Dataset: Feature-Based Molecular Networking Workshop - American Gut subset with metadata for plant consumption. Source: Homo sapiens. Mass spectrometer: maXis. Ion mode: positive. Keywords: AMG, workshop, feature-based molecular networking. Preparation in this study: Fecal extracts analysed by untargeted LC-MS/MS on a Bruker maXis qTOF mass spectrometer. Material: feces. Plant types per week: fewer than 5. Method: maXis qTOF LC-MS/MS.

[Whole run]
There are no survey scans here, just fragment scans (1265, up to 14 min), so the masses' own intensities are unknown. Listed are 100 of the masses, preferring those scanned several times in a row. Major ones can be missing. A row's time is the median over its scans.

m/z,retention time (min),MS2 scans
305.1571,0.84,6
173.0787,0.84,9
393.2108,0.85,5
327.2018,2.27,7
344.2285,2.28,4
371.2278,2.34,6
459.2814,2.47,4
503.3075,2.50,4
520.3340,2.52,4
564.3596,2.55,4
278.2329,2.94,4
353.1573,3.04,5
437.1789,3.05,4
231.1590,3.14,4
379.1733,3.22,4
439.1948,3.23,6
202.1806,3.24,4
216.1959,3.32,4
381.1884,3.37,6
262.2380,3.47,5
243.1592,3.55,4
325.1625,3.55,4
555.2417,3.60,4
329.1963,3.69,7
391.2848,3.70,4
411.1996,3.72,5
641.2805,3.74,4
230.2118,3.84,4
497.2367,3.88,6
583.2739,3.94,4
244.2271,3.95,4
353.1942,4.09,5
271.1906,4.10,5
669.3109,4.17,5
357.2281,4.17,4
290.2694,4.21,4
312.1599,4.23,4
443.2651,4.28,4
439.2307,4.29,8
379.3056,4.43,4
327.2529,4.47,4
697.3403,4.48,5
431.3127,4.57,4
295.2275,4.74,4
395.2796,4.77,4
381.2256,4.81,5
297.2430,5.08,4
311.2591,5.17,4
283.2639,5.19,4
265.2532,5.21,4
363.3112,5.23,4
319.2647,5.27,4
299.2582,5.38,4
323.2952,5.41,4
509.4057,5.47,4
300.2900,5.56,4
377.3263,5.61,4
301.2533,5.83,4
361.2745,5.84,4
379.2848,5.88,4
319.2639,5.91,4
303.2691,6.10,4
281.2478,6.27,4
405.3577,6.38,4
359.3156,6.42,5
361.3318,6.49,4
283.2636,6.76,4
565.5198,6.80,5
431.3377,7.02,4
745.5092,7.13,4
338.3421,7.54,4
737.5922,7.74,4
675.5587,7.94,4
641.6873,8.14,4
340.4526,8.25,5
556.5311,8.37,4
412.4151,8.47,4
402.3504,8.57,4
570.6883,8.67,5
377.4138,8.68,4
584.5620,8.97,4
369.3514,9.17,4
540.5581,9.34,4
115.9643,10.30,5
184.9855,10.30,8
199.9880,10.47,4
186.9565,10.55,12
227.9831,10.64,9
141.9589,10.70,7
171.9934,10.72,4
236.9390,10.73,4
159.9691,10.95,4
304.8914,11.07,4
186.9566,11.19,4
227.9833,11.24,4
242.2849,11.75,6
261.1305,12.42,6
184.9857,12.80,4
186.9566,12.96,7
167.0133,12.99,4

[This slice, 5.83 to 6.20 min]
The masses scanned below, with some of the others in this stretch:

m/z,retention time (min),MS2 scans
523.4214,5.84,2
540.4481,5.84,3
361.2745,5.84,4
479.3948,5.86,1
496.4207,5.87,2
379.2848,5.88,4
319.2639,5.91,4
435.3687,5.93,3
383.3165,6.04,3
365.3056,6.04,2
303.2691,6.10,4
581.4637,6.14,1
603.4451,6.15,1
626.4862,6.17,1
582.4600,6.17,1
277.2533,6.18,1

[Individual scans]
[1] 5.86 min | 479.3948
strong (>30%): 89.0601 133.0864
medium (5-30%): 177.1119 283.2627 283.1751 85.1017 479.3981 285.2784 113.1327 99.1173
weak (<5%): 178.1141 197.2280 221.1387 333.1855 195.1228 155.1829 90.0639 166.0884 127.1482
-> Likely formula C26H54O7 ([M+H]+, ion C26H55O7+).
Ranked candidates for C26H54O7 [M+H]+: 0.47 3,6,9,12,15,18-Hexaoxadotriacontan-1-ol, CCCCCCCCCCCCCCOCCOCCOCCOCCOCCOCCO; 0.53 not listed
Peaks: 85.1017: C6H13+; 99.1173: C7H15+; 113.1327: C8H17+; 197.2280: C14H29+; 283.1751: C12H27O7+ (loss of C14H28); 285.2784: C18H37O2+ (loss of C8H18O5); 479.3981: precursor

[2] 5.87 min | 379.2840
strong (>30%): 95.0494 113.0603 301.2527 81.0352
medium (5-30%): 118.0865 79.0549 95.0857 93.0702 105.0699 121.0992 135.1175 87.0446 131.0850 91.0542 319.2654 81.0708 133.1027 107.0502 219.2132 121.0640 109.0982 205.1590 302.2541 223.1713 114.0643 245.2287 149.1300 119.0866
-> Tentatively Persenone A, CCCCCC=CCC=CCCCCCC=CC(=O)CC(O)COC(C)=O or a related isomer (C23H38O4, [M+H]+).
Peaks: 79.0549: C6H7+; 81.0708: C6H9+; 87.0446: C4H7O2+; 91.0542: C7H7+; 93.0702: C7H9+; 95.0494: C6H7O+; 95.0857: C7H11+; 105.0699: C8H9+; 107.0502: C7H7O+; 113.0603: C6H9O2+; 119.0866: C9H11+; 121.0640: C8H9O+; 131.0850: C10H11+; 133.1027: C10H13+; 135.1175: C10H15+; 205.1590: C14H21O+ (loss of C9H18O3); 223.1713: C14H23O2+ (loss of C9H16O2); 245.2287: C18H29+ (loss of C5H10O4); 301.2527: C21H33O+ (loss of C2H6O3); 319.2654: C21H35O2+ (loss of C2H4O2)

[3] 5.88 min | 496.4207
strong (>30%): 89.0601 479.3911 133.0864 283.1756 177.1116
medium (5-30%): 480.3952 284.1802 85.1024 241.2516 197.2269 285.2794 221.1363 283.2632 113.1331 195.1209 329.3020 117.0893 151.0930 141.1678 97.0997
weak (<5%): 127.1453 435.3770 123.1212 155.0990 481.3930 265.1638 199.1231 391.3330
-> Elutes with scan 1, and together they fit one molecule, C26H54O7, as [M+H]+ there and [M+NH4]+ here. Tentatively 3,6,9,12,15,18-Hexaoxadotriacontan-1-ol, CCCCCCCCCCCCCCOCCOCCOCCOCCOCCOCCO or a related isomer (C26H54O7, [M+NH4]+). Class: Organooxygen compounds.
Peaks: 85.1024: C6H13+; 113.1331: C8H17+; 197.2269: C14H29+; 241.2516: C16H33O+; 265.1638: C12H25O6+; 283.1756: C12H27O7+

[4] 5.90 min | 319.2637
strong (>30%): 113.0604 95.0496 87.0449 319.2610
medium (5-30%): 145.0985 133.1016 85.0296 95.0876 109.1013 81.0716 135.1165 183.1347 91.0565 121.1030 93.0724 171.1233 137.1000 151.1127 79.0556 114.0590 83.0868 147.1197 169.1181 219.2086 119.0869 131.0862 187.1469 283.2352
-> The ion is C21H35O2+.
Peaks: 79.0556: C6H7+; 83.0868: C6H11+; 85.0296: C4H5O2+; 87.0449: C4H7O2+; 95.0496: C6H7O+; 109.1013: C8H13+; 113.0604: C6H9O2+; 119.0869: C9H11+; 131.0862: C10H11+ (loss of C11H24O2); 133.1016: C10H13+ (loss of C11H22O2); 135.1165: C10H15+ (loss of C11H20O2); 151.1127: C10H15O+ (loss of C11H20O); 319.2610: precursor

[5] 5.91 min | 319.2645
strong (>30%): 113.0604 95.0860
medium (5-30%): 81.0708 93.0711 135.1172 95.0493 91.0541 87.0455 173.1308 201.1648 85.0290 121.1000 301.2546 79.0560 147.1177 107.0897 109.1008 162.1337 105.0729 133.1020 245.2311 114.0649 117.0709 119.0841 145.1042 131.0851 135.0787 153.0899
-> The ion is C21H35O2+.
Peaks: 81.0708: C6H9+; 85.0290: C4H5O2+; 87.0455: C4H7O2+; 91.0541: C7H7+; 93.0711: C7H9+; 95.0493: C6H7O+; 95.0860: C7H11+; 109.1008: C8H13+; 113.0604: C6H9O2+; 117.0709: C9H9+; 131.0851: C10H11+ (loss of C11H24O2); 133.1020: C10H13+ (loss of C11H22O2); 135.1172: C10H15+ (loss of C11H20O2); 147.1177: C11H15+ (loss of C10H20O2); 201.1648: C15H21+ (loss of C6H14O2); 301.2546: C21H33O+ (loss of H2O)

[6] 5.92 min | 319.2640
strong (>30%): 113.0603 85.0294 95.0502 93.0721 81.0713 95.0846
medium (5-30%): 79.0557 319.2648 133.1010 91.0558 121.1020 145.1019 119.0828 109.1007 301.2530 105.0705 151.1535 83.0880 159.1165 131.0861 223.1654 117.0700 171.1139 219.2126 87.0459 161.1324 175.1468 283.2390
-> The ion is C21H35O2+.
Peaks: 81.0713: C6H9+; 85.0294: C4H5O2+; 95.0502: C6H7O+; 95.0846: C7H11+; 105.0705: C8H9+; 109.1007: C8H13+; 113.0603: C6H9O2+; 117.0700: C9H9+; 121.1020: C9H13+ (loss of C12H22O2); 131.0861: C10H11+ (loss of C11H24O2); 133.1010: C10H13+ (loss of C11H22O2); 145.1019: C11H13+ (loss of C10H22O2); 159.1165: C12H15+ (loss of C9H20O2); 161.1324: C12H17+ (loss of C9H18O2); 219.2126: C16H27+ (loss of C5H8O2); 301.2530: C21H33O+ (loss of H2O); 319.2648: precursor

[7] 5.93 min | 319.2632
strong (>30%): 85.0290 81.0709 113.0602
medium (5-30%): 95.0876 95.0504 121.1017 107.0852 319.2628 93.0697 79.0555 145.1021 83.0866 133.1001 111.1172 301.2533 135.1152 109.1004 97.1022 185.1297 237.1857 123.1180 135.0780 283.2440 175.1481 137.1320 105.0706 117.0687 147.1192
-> The ion is C21H35O2+.
Peaks: 79.0555: C6H7+; 81.0709: C6H9+; 83.0866: C6H11+; 85.0290: C4H5O2+; 93.0697: C7H9+; 95.0504: C6H7O+; 97.1022: C7H13+; 105.0706: C8H9+; 107.0852: C8H11+; 109.1004: C8H13+; 111.1172: C8H15+; 113.0602: C6H9O2+; 121.1017: C9H13+ (loss of C12H22O2); 123.1180: C9H15+ (loss of C12H20O2); 137.1320: C10H17+ (loss of C11H18O2); 145.1021: C11H13+ (loss of C10H22O2); 175.1481: C13H19+ (loss of C8H16O2); 237.1857: C15H25O2+ (loss of C6H10); 283.2440: C21H31+ (loss of 2 H2O); 301.2533: C21H33O+ (loss of H2O); 319.2628: precursor

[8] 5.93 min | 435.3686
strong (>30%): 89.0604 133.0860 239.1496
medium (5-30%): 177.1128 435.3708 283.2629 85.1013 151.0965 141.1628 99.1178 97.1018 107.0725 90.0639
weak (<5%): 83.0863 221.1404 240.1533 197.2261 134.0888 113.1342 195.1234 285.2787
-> Tentatively CCCCCCCCCCCCCCOCCOCCOCCOCCOCCO or a related isomer (C24H50O6, [M+H]+).
Ranked candidates for C24H50O6 [M+H]+: 0.47 CCCCCCCCCCCCCCOCCOCCOCCOCCOCCO; 0.53 not listed
Peaks: 83.0863: C6H11+; 85.1013: C6H13+; 97.1018: C7H13+; 99.1178: C7H15+; 151.0965: C6H15O4+; 197.2261: C14H29+; 239.1496: C10H23O6+ (loss of C14H28); 435.3708: precursor

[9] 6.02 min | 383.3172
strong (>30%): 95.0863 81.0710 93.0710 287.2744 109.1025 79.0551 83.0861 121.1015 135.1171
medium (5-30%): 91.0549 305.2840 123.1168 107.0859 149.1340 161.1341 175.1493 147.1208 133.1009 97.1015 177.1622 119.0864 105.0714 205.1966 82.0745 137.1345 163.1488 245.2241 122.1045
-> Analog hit: Avocadene 2-acetate | C=CCCCCCCCCCCCC(O)CC(CO)OC(C)=O | [M+H]+ | delta +54.0470 | +C4H6. Likely C23H42O4, observed as [M+H]+. The formula is firmer than the structure.
Peaks: 79.0551: C6H7+; 81.0710: C6H9+; 83.0861: C6H11+; 91.0549: C7H7+; 93.0710: C7H9+; 95.0863: C7H11+; 97.1015: C7H13+; 105.0714: C8H9+; 107.0859: C8H11+; 109.1025: C8H13+; 121.1015: C9H13+; 123.1168: C9H15+; 133.1009: C10H13+; 135.1171: C10H15+; 149.1340: C11H17+; 161.1341: C12H17+; 163.1488: C12H19+; 175.1493: C13H19+; 205.1966: C15H25+ (loss of C8H18O4); 287.2744: C21H35+; 305.2840: C21H37O+ (loss of C2H6O3)

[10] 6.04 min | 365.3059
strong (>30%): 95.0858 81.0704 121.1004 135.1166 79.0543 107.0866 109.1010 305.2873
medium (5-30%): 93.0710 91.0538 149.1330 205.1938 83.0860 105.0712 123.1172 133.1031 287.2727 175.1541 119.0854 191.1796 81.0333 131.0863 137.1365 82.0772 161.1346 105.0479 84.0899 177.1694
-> Elutes with scan 9, and together they fit one molecule, C23H42O4, as [M+H]+ there and [M+H-H2O]+ here. So this ion is probably C23H41O3+.
Peaks: 79.0543: C6H7+; 81.0704: C6H9+; 83.0860: C6H11+; 91.0538: C7H7+; 93.0710: C7H9+; 95.0858: C7H11+; 105.0712: C8H9+; 107.0866: C8H11+; 109.1010: C8H13+; 121.1004: C9H13+; 123.1172: C9H15+; 131.0863: C10H11+; 135.1166: C10H15+; 149.1330: C11H17+; 191.1796: C14H23+ (loss of C9H18O3); 287.2727: C21H35+ (loss of C2H6O3)

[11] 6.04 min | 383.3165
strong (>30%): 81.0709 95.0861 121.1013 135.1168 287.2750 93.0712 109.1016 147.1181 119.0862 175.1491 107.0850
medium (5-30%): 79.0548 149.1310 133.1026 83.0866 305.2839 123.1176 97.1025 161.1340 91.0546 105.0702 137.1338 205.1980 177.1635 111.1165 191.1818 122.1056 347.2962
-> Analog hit: Avocadene 2-acetate | C=CCCCCCCCCCCCC(O)CC(CO)OC(C)=O | [M+H]+ | delta +54.0470 | +C4H6. Ion C23H43O4+, neutral C23H42O4. Treat the relationship as a lead only.
Peaks: 79.0548: C6H7+; 81.0709: C6H9+; 83.0866: C6H11+; 91.0546: C7H7+; 93.0712: C7H9+; 95.0861: C7H11+; 97.1025: C7H13+; 105.0702: C8H9+; 107.0850: C8H11+; 109.1016: C8H13+; 111.1165: C8H15+; 121.1013: C9H13+; 123.1176: C9H15+; 133.1026: C10H13+; 135.1168: C10H15+; 137.1338: C10H17+; 147.1181: C11H15+; 161.1340: C12H17+; 175.1491: C13H19+; 177.1635: C13H21+; 287.2750: C21H35+; 305.2839: C21H37O+ (loss of C2H6O3)

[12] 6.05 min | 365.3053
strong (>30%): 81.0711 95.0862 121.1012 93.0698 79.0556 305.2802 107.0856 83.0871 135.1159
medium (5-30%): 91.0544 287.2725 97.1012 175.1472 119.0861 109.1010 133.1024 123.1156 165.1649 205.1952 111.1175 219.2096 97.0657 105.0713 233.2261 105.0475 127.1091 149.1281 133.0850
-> Appears at about the same time as scan 9, and together they fit one molecule, C23H42O4, as [M+H]+ there and [M+H-H2O]+ here. That would make the ion C23H41O3+.
Peaks: 79.0556: C6H7+; 81.0711: C6H9+; 91.0544: C7H7+; 93.0698: C7H9+; 95.0862: C7H11+; 97.0657: C6H9O+; 97.1012: C7H13+; 105.0713: C8H9+; 107.0856: C8H11+; 109.1010: C8H13+; 111.1175: C8H15+; 119.0861: C9H11+; 121.1012: C9H13+; 133.1024: C10H13+; 165.1649: C12H21+; 205.1952: C15H25+ (loss of C8H16O3); 233.2261: C17H29+ (loss of C6H12O3); 287.2725: C21H35+ (loss of C2H6O3)

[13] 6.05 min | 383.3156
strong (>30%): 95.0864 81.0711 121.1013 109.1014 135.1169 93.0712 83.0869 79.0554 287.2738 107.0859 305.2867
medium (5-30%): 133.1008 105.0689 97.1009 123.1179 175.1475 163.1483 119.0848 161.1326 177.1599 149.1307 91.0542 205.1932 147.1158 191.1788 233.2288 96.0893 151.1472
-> Level 3: related to the [M+H]+ ion of Avocadene 2-acetate, C=CCCCCCCCCCCCC(O)CC(CO)OC(C)=O, with +C4H6 (+54.0470 Da). That gives C23H42O4 ([M+H]+). The formula is firmer than the structure.
Peaks: 79.0554: C6H7+; 81.0711: C6H9+; 83.0869: C6H11+; 91.0542: C7H7+; 93.0712: C7H9+; 95.0864: C7H11+; 97.1009: C7H13+; 107.0859: C8H11+; 109.1014: C8H13+; 121.1013: C9H13+; 123.1179: C9H15+; 133.1008: C10H13+; 135.1169: C10H15+; 161.1326: C12H17+; 163.1483: C12H19+; 175.1475: C13H19+; 191.1788: C14H23+ (loss of C9H20O4); 233.2288: C17H29+ (loss of C6H14O4); 287.2738: C21H35+; 305.2867: C21H37O+ (loss of C2H6O3)

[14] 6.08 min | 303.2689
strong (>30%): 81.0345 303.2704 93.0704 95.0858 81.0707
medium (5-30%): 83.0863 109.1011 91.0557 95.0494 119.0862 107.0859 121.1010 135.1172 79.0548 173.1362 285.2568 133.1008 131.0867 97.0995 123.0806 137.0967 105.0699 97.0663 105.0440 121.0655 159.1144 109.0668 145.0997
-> The ion is C21H35O+.
Ranked candidates for C21H34O [M+H]+: 0.11 2-[(8Z,11Z)-heptadeca-8,11-dienyl]furan, CCCCCC=CCC=CCCCCCCCc1ccco1; 0.89 not listed
Peaks: 79.0548: C6H7+; 81.0345: C5H5O+; 81.0707: C6H9+; 83.0863: C6H11+; 93.0704: C7H9+; 95.0494: C6H7O+; 95.0858: C7H11+; 105.0699: C8H9+ (loss of C13H26O); 107.0859: C8H11+ (loss of C13H24O); 109.1011: C8H13+ (loss of C13H22O); 119.0862: C9H11+ (loss of C12H24O); 121.0655: C8H9O+ (loss of C13H26); 121.1010: C9H13+ (loss of C12H22O); 123.0806: C8H11O+ (loss of C13H24); 131.0867: C10H11+ (loss of C11H24O); 133.1008: C10H13+ (loss of C11H22O); 135.1172: C10H15+ (loss of C11H20O); 137.0967: C9H13O+ (loss of C12H22); 285.2568: C21H33+ (loss of H2O); 303.2704: precursor

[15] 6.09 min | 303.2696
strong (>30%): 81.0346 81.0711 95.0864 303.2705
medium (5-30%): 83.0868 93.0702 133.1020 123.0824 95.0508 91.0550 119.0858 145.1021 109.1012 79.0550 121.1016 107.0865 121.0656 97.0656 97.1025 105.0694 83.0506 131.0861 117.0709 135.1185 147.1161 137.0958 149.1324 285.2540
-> The ion is C21H35O+.
Ranked candidates for C21H34O [M+H]+: 0.11 2-[(8Z,11Z)-heptadeca-8,11-dienyl]furan, CCCCCC=CCC=CCCCCCCCc1ccco1; 0.89 not listed
Peaks: 79.0550: C6H7+; 81.0346: C5H5O+; 81.0711: C6H9+; 83.0868: C6H11+; 91.0550: C7H7+; 93.0702: C7H9+; 95.0864: C7H11+; 97.0656: C6H9O+; 97.1025: C7H13+; 105.0694: C8H9+ (loss of C13H26O); 107.0865: C8H11+ (loss of C13H24O); 109.1012: C8H13+ (loss of C13H22O); 117.0709: C9H9+ (loss of C12H26O); 119.0858: C9H11+ (loss of C12H24O); 121.0656: C8H9O+ (loss of C13H26); 121.1016: C9H13+ (loss of C12H22O); 131.0861: C10H11+ (loss of C11H24O); 133.1020: C10H13+ (loss of C11H22O); 137.0958: C9H13O+ (loss of C12H22); 145.1021: C11H13+ (loss of C10H22O); 147.1161: C11H15+ (loss of C10H20O); 149.1324: C11H17+ (loss of C10H18O); 303.2705: precursor

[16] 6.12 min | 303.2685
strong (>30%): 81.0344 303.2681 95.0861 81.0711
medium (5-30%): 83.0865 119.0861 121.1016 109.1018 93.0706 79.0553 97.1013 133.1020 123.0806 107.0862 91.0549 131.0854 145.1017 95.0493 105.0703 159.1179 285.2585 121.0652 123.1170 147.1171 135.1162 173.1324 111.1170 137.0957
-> The ion is C21H35O+.
Ranked candidates for C21H34O [M+H]+: 0.11 2-[(8Z,11Z)-heptadeca-8,11-dienyl]furan, CCCCCC=CCC=CCCCCCCCc1ccco1; 0.89 not listed
Peaks: 79.0553: C6H7+; 81.0344: C5H5O+; 81.0711: C6H9+; 83.0865: C6H11+; 91.0549: C7H7+; 93.0706: C7H9+; 95.0493: C6H7O+; 95.0861: C7H11+; 97.1013: C7H13+; 105.0703: C8H9+ (loss of C13H26O); 107.0862: C8H11+ (loss of C13H24O); 109.1018: C8H13+ (loss of C13H22O); 111.1170: C8H15+ (loss of C13H20O); 119.0861: C9H11+ (loss of C12H24O); 121.0652: C8H9O+ (loss of C13H26); 121.1016: C9H13+ (loss of C12H22O); 123.0806: C8H11O+ (loss of C13H24); 123.1170: C9H15+ (loss of C12H20O); 131.0854: C10H11+ (loss of C11H24O); 133.1020: C10H13+ (loss of C11H22O); 135.1162: C10H15+ (loss of C11H20O); 137.0957: C9H13O+ (loss of C12H22); 145.1017: C11H13+ (loss of C10H22O); 147.1171: C11H15+ (loss of C10H20O); 159.1179: C12H15+ (loss of C9H20O); 173.1324: C13H17+ (loss of C8H18O); 285.2585: C21H33+ (loss of H2O); 303.2681: precursor

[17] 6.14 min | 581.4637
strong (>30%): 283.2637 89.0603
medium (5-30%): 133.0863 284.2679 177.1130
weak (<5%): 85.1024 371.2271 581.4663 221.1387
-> Likely formula C31H64O9 ([M+H]+, ion C31H65O9+). Class: Organooxygen compounds.
Ranked candidates for C31H64O9 [M+H]+: 0.47 CCCCCCCCCCCCCCCOCCOCCOCCOCCOCCOCCOCCOCCO; 0.53 not listed
Peaks: 85.1024: C6H13+; 283.2637: C18H35O2+; 581.4663: precursor

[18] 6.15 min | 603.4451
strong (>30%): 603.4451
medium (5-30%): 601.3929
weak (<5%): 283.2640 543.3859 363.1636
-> Comes out with scan 17, and together they fit one molecule, C31H64O9, as [M+H]+ there and [M+Na]+ here. The ion is then C31H64NaO9+.

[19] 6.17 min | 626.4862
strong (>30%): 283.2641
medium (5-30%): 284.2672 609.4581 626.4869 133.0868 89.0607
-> Tentatively CCCCCCCCCCCCCCCC(=O)OCCOCCOCCOCCOCCOCCOCCOCCO or a related isomer (C32H64O10, [M+NH4]+).
Ranked candidates for C32H64O10 [M+NH4]+: 0.40 CCCCCCCCCCCCCCCC(=O)OCCOCCOCCOCCOCCOCCOCCOCCO; 0.60 not listed
Peaks: 89.0607: C4H9O2+; 133.0868: C6H13O3+; 283.2641: C18H35O2+; 609.4581: C32H65O10+ (loss of NH3); 626.4869: precursor

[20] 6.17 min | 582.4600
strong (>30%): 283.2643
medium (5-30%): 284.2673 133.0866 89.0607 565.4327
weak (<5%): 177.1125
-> Tentatively CCCCCCCCCCCCCCCC(=O)OCCOCCOCCOCCOCCOCCOCCO or a related isomer (C30H60O9, [M+NH4]+).
Ranked candidates for C30H60O9 [M+NH4]+: 0.44 CCCCCCCCCCCCCCCC(=O)OCCOCCOCCOCCOCCOCCOCCO; 0.56 not listed
Peaks: 89.0607: C4H9O2+; 133.0866: C6H13O3+; 283.2643: C18H35O2+; 565.4327: C30H61O9+ (loss of NH3)

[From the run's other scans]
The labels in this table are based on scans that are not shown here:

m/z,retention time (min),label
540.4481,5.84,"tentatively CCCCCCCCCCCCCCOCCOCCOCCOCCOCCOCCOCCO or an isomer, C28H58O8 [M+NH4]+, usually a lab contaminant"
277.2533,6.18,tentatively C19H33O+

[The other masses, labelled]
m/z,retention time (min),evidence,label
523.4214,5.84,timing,"probably [M+H]+ of the molecule that gives 540.4481 (tentatively CCCCCCCCCCCCCCOCCOCCOCCOCCOCCOCCOCCO or an isomer), usually a lab contaminant"
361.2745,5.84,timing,probably [M+H-H2O]+ of the molecule that gives 379.2848 (tentatively Persenone A or an isomer)
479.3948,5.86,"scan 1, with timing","probably [M+H]+ of the molecule that gives 496.4207 (tentatively 3,6,9,12,15,18-Hexaoxadotriacontan-1-ol or an isomer), usually a lab contaminant"
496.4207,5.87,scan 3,"tentatively 3,6,9,12,15,18-Hexaoxadotriacontan-1-ol or an isomer, C26H54O7 [M+NH4]+, usually a lab contaminant"
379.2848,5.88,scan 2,"tentatively Persenone A or an isomer, C23H38O4 [M+H]+"
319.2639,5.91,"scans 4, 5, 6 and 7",C21H35O2+
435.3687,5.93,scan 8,"tentatively CCCCCCCCCCCCCCOCCOCCOCCOCCOCCO or an isomer, C24H50O6 [M+H]+, usually a lab contaminant"
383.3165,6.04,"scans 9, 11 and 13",probably C23H42O4 [M+H]+
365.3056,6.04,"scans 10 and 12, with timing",probably [M+H-H2O]+ of the molecule that gives 383.3165 (C23H42O4)
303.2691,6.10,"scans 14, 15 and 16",C21H35O+
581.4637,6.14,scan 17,probably C31H64O9 [M+H]+
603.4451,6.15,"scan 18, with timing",probably [M+Na]+ of the molecule that gives 581.4637 (C31H64O9)
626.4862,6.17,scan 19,"tentatively CCCCCCCCCCCCCCCC(=O)OCCOCCOCCOCCOCCOCCOCCOCCO or an isomer, C32H64O10 [M+NH4]+, usually a lab contaminant"
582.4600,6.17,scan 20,"tentatively CCCCCCCCCCCCCCCC(=O)OCCOCCOCCOCCOCCOCCOCCO or an isomer, C30H60O9 [M+NH4]+, usually a lab contaminant"

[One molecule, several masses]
- At 5.84 min, 2 masses probably come from one molecule, tentatively CCCCCCCCCCCCCCOCCOCCOCCOCCOCCOCCOCCO or an isomer (C28H58O8), usually a lab contaminant: 540.4481 [M+NH4]+ and 523.4214 [M+H]+.
- At 5.87 min, 2 masses probably come from one molecule, tentatively 3,6,9,12,15,18-Hexaoxadotriacontan-1-ol or an isomer (C26H54O7), usually a lab contaminant: 496.4207 [M+NH4]+ and 479.3948 [M+H]+.
- At 5.88 min, 2 masses probably come from one molecule, tentatively Persenone A or an isomer (C23H38O4): 379.2848 [M+H]+ and 361.2745 [M+H-H2O]+.
- At 6.04 min, 2 masses probably come from one molecule, C23H42O4: 383.3165 [M+H]+ and 365.3056 [M+H-H2O]+.
- At 6.14 min, 2 masses probably come from one molecule, C31H64O9: 581.4637 [M+H]+ and 603.4451 [M+Na]+.